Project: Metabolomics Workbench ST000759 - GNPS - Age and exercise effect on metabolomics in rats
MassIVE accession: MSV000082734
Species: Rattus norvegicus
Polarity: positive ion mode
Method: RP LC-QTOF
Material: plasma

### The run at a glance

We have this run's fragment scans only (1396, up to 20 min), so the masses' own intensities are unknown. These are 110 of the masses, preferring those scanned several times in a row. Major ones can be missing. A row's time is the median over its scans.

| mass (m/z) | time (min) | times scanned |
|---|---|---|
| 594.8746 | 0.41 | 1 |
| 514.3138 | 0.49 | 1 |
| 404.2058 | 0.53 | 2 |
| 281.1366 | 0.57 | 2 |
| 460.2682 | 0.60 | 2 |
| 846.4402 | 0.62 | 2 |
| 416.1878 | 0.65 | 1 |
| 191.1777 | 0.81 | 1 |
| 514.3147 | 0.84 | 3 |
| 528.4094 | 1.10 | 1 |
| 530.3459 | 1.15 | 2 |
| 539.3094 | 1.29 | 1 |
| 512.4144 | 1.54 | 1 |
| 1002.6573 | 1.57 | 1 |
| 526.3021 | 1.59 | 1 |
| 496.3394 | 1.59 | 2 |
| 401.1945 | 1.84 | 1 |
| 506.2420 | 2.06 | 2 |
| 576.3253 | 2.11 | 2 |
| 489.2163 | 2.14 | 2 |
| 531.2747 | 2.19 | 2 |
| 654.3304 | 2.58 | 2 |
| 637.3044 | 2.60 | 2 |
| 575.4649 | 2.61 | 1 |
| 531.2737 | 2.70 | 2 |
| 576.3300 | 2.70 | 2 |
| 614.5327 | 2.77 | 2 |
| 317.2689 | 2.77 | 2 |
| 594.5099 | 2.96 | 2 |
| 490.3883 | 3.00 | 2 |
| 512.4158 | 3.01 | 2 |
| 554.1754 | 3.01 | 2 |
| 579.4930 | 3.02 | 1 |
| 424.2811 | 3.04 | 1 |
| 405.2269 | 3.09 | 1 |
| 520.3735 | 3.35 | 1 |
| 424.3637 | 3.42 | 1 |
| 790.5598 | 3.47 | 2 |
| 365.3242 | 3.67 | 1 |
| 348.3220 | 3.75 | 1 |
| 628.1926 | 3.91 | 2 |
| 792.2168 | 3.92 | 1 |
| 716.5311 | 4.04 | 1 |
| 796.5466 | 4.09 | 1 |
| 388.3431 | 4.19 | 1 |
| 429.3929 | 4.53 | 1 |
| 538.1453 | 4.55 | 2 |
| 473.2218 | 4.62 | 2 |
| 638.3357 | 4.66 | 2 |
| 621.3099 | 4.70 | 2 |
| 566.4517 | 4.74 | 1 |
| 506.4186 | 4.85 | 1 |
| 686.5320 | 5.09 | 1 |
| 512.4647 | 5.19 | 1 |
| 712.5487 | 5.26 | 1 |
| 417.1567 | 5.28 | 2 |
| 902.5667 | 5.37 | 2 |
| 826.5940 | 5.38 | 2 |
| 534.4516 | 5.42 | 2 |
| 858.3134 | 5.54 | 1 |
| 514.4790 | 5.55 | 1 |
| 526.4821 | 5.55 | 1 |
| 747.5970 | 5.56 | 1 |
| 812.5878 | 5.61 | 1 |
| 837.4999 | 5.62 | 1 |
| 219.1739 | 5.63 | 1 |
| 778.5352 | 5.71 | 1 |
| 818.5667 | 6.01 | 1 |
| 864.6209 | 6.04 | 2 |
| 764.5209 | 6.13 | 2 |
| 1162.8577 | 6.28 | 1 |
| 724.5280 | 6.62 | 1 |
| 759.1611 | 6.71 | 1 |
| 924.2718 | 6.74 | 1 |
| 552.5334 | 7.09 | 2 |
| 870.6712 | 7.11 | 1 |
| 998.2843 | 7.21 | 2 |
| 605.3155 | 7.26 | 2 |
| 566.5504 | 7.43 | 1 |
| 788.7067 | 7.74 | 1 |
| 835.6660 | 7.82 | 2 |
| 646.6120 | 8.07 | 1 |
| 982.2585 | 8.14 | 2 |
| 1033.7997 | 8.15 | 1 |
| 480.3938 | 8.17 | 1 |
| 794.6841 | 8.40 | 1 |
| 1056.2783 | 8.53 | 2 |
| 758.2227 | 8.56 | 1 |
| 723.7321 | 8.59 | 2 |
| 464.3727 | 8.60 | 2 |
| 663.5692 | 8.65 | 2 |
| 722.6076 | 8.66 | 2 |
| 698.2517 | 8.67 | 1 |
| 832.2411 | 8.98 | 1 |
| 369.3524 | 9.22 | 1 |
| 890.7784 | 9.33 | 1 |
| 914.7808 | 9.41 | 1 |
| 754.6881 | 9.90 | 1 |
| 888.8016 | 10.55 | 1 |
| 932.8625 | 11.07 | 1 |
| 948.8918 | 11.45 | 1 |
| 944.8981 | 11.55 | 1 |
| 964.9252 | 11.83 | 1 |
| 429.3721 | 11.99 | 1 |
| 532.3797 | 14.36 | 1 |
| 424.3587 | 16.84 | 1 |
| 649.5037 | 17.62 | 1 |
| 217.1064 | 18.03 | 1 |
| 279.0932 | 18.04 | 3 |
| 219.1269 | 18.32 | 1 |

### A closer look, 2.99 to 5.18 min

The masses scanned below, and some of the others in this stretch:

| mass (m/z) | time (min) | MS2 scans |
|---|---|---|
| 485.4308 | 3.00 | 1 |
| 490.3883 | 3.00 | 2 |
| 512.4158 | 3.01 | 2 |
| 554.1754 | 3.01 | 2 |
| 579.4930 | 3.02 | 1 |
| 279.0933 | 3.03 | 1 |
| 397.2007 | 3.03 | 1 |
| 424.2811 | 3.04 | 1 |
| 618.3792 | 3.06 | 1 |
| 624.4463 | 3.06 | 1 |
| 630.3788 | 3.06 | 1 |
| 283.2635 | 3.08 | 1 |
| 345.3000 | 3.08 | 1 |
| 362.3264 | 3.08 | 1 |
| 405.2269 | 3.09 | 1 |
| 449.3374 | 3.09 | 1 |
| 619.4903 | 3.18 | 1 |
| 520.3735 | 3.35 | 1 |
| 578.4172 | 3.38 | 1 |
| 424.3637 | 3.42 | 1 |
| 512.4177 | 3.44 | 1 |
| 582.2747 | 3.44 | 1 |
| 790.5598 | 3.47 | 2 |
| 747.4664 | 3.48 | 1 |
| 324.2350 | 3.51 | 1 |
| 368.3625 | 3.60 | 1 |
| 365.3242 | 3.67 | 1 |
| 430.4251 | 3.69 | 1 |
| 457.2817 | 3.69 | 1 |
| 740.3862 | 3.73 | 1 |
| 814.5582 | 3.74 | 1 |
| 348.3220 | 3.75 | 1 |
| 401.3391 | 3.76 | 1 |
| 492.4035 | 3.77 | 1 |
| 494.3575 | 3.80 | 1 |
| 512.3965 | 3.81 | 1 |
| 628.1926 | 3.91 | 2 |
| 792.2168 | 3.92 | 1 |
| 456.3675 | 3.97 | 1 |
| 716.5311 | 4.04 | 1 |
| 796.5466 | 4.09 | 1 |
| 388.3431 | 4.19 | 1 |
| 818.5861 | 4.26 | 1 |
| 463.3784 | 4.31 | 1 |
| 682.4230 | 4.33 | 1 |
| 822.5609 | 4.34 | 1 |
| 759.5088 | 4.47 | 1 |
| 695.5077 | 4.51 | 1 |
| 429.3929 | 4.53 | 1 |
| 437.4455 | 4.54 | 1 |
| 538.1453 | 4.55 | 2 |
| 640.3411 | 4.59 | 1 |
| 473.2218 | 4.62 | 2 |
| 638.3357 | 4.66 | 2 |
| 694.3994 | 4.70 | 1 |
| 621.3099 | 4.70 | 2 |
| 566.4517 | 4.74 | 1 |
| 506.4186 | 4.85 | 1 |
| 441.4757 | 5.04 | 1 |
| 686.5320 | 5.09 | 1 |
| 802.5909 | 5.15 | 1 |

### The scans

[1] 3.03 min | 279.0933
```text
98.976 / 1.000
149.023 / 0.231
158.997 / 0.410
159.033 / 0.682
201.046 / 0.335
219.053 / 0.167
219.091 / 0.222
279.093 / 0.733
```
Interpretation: Likely metal adduct ion.

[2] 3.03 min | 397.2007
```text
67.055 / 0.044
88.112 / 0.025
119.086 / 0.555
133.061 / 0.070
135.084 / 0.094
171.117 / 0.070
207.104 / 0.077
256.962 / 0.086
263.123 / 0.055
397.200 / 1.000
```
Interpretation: Ion formula C24H29O5+; adduct and structure open. A better scan would help confirm this.
Peaks: m/z 397.200 C24H29O5+ (precursor) | m/z 171.117 C13H15+ | m/z 119.086 C9H11+ | m/z 67.055 C5H7+

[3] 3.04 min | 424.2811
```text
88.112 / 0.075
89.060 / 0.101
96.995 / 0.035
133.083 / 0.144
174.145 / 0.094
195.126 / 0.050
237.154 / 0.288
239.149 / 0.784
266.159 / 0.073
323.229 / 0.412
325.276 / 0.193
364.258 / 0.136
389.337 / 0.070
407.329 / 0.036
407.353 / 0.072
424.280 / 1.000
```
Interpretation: By mass alone: 89.060 C4H9O2+, 88.112 C5H14N+.

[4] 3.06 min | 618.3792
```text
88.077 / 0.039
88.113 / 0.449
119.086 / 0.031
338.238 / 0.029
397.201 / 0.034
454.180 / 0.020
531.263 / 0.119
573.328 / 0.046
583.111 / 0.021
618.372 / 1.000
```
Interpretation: By mass alone: 119.086 C9H11+, 88.113 C5H14N+, 88.077 C4H10NO+.

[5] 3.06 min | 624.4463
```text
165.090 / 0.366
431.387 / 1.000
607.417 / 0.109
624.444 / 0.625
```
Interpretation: Ion C35H62NO8+, likely [M+NH4]+ of C35H58O8; structure open. Likely class: Prenol lipids.
Peaks: m/z 624.444 C35H62NO8+ (precursor) | m/z 431.387 C29H51O2+ | m/z 165.090 C10H13O2+
Candidates for C35H58O8 [M+NH4]+, with the chance of each: Cc1c(C)c2c(c(C)c1OC1OC(C(=O)O)C(O)C(O)C1O)CCC(C)(CCCC(C)CCCC(C)CCCC(C)C)O2 (in silico) 0.23 | none of these 0.77

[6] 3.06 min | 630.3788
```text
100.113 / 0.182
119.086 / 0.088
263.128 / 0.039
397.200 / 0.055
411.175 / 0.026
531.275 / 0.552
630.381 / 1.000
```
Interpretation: By mass alone: 119.086 C9H11+, 100.113 C6H14N+.

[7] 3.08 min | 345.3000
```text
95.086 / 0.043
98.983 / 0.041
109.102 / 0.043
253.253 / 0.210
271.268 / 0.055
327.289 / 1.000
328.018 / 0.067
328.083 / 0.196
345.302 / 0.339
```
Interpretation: Ion formula C20H41O4+; adduct and structure open. Another ion of the same compound would help confirm this.
Peaks: m/z 345.302 C20H41O4+ (precursor) | m/z 327.289 C20H39O3+ | m/z 253.253 C17H33O+ | m/z 109.102 C8H13+ | m/z 95.086 C7H11+

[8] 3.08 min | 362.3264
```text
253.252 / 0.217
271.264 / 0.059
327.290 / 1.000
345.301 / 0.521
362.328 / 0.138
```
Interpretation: Likely the lipid MG 17:0 (C20H40O4, [M+NH4]+).
Peaks: m/z 362.328 C20H44NO4+ (precursor) | m/z 345.301 C20H41O4+ | m/z 327.290 C20H39O3+ | m/z 271.264 C17H35O2+ | m/z 253.252 C17H33O+

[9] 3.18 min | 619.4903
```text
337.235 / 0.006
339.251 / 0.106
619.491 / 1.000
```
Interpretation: Best ion formula, uncertain: C36H68NaO6+.
Peaks: m/z 619.491 C36H68NaO6+ (precursor) | m/z 339.251 C18H36NaO4+ | m/z 337.235 C18H34NaO4+

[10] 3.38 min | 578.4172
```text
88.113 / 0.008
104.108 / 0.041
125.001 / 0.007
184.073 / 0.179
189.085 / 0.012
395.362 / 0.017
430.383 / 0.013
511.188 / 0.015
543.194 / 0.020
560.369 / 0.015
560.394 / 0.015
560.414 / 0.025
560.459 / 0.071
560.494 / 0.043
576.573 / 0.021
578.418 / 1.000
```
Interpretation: [M+H]+ of LPC 22:1, C30H60NO7P (rule-based lipid annotation). Double-bond position and branching are not determined.
Peaks: m/z 578.418 C30H61NO7P+ (precursor) | m/z 184.073 C5H15NO4P+ | m/z 125.001 C2H6O4P+ | m/z 104.108 C5H14NO+

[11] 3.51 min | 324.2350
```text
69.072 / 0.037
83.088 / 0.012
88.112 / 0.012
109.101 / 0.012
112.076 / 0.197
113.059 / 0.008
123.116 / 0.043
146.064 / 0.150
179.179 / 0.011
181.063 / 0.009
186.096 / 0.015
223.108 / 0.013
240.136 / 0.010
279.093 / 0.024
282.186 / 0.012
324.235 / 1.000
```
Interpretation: Best ion formula, uncertain: C19H34NOS+.
Peaks: m/z 324.235 C19H34NOS+ (precursor) | m/z 186.096 C9H16NOS+ | m/z 179.179 C13H23+ | m/z 146.064 C6H12NOS+ | m/z 123.116 C9H15+ | m/z 112.076 C6H10NO+ | m/z 109.101 C8H13+ | m/z 88.112 C5H14N+

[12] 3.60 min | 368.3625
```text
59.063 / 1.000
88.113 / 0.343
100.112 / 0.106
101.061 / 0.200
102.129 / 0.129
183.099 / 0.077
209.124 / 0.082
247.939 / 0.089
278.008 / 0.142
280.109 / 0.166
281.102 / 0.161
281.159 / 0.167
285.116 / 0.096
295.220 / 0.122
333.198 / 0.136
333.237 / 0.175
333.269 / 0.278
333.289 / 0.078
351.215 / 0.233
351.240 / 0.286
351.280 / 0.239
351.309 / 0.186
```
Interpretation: By mass alone: 101.061 C5H9O2+, 100.112 C6H14N+, 88.113 C5H14N+.

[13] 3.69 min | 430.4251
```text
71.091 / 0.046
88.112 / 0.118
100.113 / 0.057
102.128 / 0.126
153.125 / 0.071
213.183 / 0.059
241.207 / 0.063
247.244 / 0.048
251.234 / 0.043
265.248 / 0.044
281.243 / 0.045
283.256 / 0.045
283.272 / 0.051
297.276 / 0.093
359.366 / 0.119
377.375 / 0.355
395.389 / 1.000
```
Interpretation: Neutral losses: H2O + NH3 to 395.389. By mass alone: 102.128 C6H16N+, 100.113 C6H14N+, 88.112 C5H14N+.

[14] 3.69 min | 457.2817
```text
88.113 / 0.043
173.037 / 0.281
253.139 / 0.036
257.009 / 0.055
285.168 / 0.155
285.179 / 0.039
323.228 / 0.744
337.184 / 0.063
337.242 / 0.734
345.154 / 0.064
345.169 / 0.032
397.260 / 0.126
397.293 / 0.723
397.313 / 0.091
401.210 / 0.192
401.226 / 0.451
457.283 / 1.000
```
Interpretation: Neutral losses: C2H4O2 to 397.260. By mass alone: 88.113 C5H14N+.

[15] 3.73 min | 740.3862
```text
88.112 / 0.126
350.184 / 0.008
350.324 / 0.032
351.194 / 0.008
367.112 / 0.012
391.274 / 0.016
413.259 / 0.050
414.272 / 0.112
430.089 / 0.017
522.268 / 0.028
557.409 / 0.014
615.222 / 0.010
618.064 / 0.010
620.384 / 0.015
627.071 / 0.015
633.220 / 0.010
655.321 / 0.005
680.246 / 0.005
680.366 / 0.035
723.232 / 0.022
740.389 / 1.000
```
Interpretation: Neutral losses: C2H4O2 to 680.366. By mass alone: 88.112 C5H14N+.

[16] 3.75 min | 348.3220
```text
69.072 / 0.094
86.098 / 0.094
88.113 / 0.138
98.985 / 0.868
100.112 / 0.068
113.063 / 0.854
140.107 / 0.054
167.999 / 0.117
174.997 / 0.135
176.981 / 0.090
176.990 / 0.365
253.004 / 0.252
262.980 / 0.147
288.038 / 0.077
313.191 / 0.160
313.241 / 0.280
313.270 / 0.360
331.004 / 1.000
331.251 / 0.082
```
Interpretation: By mass alone: 100.112 C6H14N+, 88.113 C5H14N+, 86.098 C5H12N+.

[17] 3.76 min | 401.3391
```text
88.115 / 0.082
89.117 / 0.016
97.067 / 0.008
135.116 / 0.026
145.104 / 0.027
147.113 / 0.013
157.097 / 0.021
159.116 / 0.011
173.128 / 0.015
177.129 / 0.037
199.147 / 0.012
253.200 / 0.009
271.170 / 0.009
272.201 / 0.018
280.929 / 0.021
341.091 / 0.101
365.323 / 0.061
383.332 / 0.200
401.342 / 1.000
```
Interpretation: Ion C27H45O2+, likely [M+H]+ of C27H44O2; structure open.

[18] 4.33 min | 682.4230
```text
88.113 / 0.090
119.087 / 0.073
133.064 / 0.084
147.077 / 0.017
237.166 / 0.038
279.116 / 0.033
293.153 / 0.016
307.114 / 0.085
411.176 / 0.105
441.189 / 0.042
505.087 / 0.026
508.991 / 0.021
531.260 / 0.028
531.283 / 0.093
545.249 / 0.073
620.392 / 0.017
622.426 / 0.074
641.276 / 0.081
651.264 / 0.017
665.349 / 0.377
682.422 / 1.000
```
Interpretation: By mass alone: 119.087 C9H11+, 88.113 C5H14N+.

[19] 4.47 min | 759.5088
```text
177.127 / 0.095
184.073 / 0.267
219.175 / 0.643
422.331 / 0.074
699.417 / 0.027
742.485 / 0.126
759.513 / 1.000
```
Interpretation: Neutral losses: NH3 to 742.485. Ranked ion formulas (unconfirmed): C50H67N2O4+ 0.09.

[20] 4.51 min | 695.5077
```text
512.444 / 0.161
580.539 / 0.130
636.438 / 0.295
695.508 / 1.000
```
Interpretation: [M+Na]+ of SM 32:2;O2, C37H73N2O6P.
Peaks: m/z 695.508 C37H73N2NaO6P+ (precursor) | m/z 636.438 C34H64NNaO6P+

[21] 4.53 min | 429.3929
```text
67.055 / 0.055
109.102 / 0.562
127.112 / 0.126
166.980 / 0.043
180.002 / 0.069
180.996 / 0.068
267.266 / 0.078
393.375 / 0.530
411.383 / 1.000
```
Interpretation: Ion C26H53O4+, likely [M+H]+ of C26H52O4; structure open. Likely class: Fatty Acyls.
Peaks: m/z 411.383 C26H51O3+ | m/z 393.375 C26H49O2+ | m/z 127.112 C8H15O+ | m/z 109.102 C8H13+ | m/z 67.055 C5H7+

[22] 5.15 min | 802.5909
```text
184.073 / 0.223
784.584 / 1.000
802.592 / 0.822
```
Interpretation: Likely the lipid PC 36:2;O (C44H84NO9P, [M+H]+). A better scan would help confirm this.
Peaks: m/z 802.592 C44H85NO9P+ (precursor) | m/z 784.584 C44H83NO8P+ | m/z 184.073 C5H15NO4P+

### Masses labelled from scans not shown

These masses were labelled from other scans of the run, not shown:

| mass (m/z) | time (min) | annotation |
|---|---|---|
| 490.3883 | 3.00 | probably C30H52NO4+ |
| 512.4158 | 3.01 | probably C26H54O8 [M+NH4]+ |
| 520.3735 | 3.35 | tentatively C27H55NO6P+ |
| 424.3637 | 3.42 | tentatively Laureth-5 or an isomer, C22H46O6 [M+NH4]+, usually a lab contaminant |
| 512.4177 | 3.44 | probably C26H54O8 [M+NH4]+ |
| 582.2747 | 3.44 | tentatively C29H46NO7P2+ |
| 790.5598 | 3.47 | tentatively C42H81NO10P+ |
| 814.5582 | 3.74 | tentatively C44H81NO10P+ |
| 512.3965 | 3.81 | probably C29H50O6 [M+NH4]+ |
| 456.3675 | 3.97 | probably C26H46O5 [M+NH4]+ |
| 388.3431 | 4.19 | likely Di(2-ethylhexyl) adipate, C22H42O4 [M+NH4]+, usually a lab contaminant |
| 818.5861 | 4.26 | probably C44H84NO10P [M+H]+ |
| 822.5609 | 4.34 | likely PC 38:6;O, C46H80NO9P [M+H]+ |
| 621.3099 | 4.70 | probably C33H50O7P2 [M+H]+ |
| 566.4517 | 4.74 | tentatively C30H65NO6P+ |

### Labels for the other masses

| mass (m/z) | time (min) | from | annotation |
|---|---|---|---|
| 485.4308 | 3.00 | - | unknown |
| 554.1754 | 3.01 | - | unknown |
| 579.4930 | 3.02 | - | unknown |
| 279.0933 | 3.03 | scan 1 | probably a metal adduct ion |
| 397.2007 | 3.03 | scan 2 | probably C24H29O5+ |
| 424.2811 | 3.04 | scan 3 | unknown |
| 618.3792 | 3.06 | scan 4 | unknown |
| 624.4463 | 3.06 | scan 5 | probably C35H58O8 [M+NH4]+ |
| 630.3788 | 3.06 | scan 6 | unknown |
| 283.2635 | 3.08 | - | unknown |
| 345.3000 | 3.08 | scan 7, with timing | probably [M+H]+ of the molecule that gives 362.3264 (likely MG 17:0) |
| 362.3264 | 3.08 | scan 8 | likely MG 17:0, C20H40O4 [M+NH4]+ |
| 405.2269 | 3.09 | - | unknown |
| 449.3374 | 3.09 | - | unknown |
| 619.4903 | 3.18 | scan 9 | tentatively C36H68NaO6+ |
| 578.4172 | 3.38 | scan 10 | LPC 22:1, C30H60NO7P [M+H]+ |
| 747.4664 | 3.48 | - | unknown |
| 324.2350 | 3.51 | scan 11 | tentatively C19H34NOS+ |
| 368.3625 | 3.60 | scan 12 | unknown |
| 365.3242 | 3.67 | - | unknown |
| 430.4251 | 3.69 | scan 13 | unknown |
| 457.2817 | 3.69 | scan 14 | unknown |
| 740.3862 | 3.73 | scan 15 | unknown |
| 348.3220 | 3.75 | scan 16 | unknown |
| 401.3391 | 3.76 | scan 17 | probably C27H44O2 [M+H]+ |
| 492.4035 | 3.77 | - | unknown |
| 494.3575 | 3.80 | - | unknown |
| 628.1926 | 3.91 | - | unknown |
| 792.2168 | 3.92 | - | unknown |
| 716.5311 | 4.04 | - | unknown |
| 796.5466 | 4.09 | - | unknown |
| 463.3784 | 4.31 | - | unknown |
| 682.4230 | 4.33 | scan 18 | unknown |
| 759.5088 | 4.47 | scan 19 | unknown |
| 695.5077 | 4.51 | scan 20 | SM 32:2;O2, C37H73N2O6P [M+Na]+ |
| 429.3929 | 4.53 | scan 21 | probably C26H52O4 [M+H]+ |
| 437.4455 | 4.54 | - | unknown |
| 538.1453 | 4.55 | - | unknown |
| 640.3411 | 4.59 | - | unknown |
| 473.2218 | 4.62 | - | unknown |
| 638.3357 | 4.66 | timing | probably [M+NH4]+ of the molecule that gives 621.3099 (C33H50O7P2) |
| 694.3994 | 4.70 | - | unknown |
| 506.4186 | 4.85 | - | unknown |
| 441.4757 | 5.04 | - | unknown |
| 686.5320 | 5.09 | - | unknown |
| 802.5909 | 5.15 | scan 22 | likely PC 36:2;O, C44H84NO9P [M+H]+ |

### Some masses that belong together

- At 3.08 min, 2 masses probably come from one molecule, likely MG 17:0 (C20H40O4): 362.3264 [M+NH4]+ and 345.3000 [M+H]+.
- At 4.70 min, 2 masses probably come from one molecule, C33H50O7P2: 621.3099 [M+H]+ and 638.3357 [M+NH4]+.